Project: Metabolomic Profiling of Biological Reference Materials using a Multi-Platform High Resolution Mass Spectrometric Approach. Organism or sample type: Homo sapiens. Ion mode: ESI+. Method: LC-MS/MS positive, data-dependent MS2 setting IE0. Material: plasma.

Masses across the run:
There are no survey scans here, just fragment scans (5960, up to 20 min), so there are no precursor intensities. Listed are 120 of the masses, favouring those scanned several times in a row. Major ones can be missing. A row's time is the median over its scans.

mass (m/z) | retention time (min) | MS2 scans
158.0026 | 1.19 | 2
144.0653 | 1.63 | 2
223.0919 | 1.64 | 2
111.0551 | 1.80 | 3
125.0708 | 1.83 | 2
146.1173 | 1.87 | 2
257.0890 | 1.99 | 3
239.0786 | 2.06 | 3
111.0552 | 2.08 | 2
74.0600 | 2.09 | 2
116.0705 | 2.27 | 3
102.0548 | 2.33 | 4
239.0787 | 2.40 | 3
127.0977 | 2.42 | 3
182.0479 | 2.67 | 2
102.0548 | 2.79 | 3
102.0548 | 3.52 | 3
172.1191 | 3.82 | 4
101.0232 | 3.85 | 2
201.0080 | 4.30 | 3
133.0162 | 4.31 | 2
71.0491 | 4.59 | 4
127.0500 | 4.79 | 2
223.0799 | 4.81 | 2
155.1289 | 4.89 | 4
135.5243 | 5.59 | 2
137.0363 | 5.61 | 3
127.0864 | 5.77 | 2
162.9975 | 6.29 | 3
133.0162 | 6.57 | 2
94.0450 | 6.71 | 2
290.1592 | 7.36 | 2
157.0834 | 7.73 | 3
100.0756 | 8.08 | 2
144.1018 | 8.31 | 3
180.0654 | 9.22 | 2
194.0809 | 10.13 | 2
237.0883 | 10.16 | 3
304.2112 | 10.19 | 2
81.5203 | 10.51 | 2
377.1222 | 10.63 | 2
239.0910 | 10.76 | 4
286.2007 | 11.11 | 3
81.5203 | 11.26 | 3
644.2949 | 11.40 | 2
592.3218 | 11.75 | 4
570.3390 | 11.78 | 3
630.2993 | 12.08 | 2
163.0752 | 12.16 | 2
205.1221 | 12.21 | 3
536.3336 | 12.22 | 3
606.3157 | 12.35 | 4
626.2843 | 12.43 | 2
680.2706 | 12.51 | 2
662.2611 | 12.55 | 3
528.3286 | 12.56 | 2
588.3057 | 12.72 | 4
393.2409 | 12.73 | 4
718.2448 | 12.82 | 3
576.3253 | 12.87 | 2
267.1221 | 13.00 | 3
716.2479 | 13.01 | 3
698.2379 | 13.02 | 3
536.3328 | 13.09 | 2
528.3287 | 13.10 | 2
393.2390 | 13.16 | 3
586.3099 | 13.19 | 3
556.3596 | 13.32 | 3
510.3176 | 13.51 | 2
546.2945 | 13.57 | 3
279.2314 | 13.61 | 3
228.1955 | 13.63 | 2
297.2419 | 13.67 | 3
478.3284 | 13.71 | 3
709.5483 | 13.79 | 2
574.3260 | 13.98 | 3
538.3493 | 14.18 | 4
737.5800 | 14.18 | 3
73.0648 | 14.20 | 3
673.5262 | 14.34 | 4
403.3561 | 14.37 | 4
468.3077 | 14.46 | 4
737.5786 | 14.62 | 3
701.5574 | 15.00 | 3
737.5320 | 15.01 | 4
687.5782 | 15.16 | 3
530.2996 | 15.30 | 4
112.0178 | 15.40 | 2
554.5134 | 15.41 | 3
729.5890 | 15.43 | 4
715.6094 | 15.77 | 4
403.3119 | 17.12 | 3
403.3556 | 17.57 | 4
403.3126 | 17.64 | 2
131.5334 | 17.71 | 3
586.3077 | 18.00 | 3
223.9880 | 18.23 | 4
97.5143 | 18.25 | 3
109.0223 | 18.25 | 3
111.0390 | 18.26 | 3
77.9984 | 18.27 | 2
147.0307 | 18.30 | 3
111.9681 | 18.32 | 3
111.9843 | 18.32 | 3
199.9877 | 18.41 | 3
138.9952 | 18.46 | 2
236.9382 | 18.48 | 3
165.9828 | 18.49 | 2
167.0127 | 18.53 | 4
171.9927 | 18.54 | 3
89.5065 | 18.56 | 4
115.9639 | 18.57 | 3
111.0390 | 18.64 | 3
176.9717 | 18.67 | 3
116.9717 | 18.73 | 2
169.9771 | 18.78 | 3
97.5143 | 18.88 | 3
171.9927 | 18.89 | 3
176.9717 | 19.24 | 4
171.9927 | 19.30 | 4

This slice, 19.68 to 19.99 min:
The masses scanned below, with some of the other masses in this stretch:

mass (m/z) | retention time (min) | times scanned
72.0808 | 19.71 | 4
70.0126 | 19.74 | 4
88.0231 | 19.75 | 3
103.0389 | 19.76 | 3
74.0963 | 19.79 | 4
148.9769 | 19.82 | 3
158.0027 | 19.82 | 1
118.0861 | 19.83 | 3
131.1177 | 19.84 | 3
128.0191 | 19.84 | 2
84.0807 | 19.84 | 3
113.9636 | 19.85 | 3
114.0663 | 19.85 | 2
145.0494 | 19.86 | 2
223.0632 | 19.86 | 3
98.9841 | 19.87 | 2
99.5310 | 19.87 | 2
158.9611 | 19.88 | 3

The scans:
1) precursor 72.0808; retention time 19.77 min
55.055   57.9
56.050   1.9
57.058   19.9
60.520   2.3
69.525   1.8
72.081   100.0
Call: Ion C4H10N+, likely [M+H]+ of C4H9N; structure open.
Peak formulas, by exact mass:
  72.081 = precursor
  55.055 = C4H7+ (NH3 lost)
Possible structures for C4H9N [M+H]+ (probability):
  0.12 Pyrrolidine, C1CCNC1
  0.04 2,3-dimethylaziridine, CC1NC1C
  0.04 2,2-dimethylaziridine, CC1(C)CN1
  0.03 butan-2-imine, CCC(C)=N
  0.77 not listed

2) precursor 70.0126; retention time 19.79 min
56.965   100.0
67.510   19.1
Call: Reads as inorganic or metal-containing ion. A better scan would help confirm this.

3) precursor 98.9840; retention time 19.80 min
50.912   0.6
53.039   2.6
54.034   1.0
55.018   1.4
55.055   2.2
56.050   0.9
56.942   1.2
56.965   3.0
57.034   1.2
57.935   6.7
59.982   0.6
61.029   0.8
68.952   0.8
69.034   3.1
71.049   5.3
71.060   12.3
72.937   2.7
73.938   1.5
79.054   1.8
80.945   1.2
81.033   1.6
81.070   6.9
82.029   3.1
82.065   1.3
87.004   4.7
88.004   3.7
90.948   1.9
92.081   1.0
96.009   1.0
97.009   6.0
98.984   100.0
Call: Formula: undetermined. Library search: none.

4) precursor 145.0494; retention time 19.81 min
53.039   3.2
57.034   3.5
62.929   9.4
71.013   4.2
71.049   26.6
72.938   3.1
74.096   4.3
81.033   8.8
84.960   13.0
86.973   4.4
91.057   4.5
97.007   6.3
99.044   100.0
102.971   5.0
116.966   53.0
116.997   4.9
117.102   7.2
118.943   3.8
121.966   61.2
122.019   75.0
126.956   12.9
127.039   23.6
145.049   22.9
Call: Composition C6H9O4+; not identified further. Some main peaks are unassigned, so the spectrum may be mixed.

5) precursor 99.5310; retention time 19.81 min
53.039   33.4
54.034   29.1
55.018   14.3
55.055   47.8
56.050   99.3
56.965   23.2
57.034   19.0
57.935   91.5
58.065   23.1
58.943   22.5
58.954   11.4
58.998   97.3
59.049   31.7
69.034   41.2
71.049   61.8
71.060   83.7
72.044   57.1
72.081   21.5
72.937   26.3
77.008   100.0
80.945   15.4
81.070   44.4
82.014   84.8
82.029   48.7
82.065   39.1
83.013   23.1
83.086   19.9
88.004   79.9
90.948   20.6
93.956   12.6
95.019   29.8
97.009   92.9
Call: Formula: undetermined. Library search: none.

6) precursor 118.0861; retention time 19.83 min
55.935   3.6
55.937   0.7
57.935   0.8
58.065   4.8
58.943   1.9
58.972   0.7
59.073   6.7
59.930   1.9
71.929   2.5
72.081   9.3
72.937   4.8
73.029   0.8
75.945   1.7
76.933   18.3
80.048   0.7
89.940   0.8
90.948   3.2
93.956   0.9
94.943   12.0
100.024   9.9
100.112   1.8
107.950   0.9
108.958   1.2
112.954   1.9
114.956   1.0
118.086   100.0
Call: Composition C5H12NO2+; not identified further.

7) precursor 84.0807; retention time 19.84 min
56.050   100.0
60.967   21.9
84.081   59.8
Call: Ion C5H10N+, likely [M+H]+ of C5H9N; structure open. A better scan would help confirm this.
Peak formulas, by exact mass:
  84.081 = precursor
  56.050 = C3H6N+ (C2H4 lost)
Possible structures for C5H9N [M+H]+ (probability):
  0.12 2-Methylbutyronitrile, CCC(C)C#N
  0.04 1-methyl-1-azaspiro[2.2]pentane, CN1CC12CC2
  0.84 not listed

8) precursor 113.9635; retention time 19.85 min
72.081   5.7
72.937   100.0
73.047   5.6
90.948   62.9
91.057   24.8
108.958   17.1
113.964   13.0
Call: Probably not a sample metabolite as such: iron adduct ion, FeC2H4NO+.

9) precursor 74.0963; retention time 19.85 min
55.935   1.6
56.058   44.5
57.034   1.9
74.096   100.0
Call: Composition C4H12N+; not identified further.

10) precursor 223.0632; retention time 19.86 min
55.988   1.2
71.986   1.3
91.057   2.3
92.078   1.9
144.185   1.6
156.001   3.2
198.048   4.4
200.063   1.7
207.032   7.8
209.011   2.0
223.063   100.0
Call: Reads as siloxane background ion.

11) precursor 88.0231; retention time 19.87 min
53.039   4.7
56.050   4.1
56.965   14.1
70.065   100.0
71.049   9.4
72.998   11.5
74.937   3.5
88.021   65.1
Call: Formula: undetermined. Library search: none.

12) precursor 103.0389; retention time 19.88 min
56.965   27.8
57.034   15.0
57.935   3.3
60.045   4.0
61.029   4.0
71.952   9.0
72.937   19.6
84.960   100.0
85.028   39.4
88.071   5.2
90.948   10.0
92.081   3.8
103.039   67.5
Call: Ion C4H7O3+, likely [M+H]+ of C4H6O3; structure open. Some main peaks are unassigned, so the spectrum may be mixed.

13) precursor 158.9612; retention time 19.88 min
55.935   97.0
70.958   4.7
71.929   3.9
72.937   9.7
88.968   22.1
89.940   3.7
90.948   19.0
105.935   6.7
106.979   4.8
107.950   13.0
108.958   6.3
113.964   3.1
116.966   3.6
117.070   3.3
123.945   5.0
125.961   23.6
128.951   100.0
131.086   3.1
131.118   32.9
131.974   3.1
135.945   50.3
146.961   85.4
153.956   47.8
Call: Reads as inorganic or metal-containing ion.

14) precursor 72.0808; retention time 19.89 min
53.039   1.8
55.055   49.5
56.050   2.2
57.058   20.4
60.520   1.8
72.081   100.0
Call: Ion C4H10N+, likely [M+H]+ of C4H9N; structure open.
Peak formulas, by exact mass:
  72.081 = precursor
  56.050 = C3H6N+ (CH4 lost)
  55.055 = C4H7+ (NH3 lost)
Possible structures (probability):
  0.12 Pyrrolidine, C1CCNC1 as [M+H]+
  0.05 1-amino-2-methylpropan-2-ol, CC(C)(O)CN as [M+H-H2O]+
  0.83 not listed

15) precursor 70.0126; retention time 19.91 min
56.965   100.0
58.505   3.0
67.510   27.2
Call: Reads as inorganic or metal-containing ion. A better scan would help confirm this.

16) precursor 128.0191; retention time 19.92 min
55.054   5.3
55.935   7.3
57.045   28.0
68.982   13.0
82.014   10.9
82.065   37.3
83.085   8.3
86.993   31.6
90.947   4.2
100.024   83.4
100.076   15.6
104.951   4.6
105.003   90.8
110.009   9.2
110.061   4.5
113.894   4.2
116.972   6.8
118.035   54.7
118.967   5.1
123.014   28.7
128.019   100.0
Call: Probably not a sample metabolite as such: magnesium adduct ion, MgC3H6NO3+.

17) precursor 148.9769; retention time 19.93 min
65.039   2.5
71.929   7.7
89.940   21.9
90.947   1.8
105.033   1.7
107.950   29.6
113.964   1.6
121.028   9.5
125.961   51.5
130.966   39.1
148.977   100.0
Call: Reads as inorganic or metal-containing ion.

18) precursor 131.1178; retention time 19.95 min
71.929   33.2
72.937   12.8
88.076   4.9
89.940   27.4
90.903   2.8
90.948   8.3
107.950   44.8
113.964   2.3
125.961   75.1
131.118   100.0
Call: Composition C6H15N2O+; not identified further. Some main peaks are unassigned, so the spectrum may be mixed.

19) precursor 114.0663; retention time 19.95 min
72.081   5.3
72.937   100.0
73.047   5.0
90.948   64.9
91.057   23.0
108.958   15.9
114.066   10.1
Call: Best ion formula, uncertain: C4H8N3O+. This spectrum alone may not be enough to confirm it. Some main peaks are unassigned, so the spectrum may be mixed.

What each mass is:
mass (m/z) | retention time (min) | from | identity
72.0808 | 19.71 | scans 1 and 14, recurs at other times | probably C4H9N [M+H]+ (perhaps background, or a peak's tail)
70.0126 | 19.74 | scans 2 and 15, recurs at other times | probably an inorganic or metal-containing ion (perhaps background, or a peak's tail)
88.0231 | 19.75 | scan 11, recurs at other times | unassigned (perhaps background, or a peak's tail)
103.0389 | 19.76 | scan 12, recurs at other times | probably C4H6O3 [M+H]+ (the spectrum may be mixed) (perhaps background, or a peak's tail)
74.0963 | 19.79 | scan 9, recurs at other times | probably C4H12N+ (perhaps background, or a peak's tail)
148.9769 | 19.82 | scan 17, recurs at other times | probably an inorganic or metal-containing ion (perhaps background, or a peak's tail)
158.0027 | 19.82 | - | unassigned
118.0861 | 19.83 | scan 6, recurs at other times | probably C5H12NO2+ (perhaps background, or a peak's tail)
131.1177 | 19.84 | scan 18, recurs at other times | probably C6H15N2O+ (the spectrum may be mixed) (perhaps background, or a peak's tail)
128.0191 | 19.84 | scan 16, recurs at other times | probably a magnesium adduct ion (perhaps background, or a peak's tail)
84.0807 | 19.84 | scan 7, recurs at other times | probably C5H9N [M+H]+ (perhaps background, or a peak's tail)
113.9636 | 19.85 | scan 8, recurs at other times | probably an iron adduct ion (perhaps background, or a peak's tail)
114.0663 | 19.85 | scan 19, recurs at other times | tentatively C4H8N3O+ (the spectrum may be mixed) (perhaps background, or a peak's tail)
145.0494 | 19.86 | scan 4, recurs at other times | probably C6H9O4+ (the spectrum may be mixed) (perhaps background, or a peak's tail)
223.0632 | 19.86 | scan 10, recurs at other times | probably a siloxane background ion (perhaps background, or a peak's tail)
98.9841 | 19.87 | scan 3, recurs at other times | unassigned (perhaps background, or a peak's tail)
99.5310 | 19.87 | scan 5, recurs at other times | unassigned (perhaps background, or a peak's tail)
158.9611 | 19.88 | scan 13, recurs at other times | probably an inorganic or metal-containing ion (perhaps background, or a peak's tail)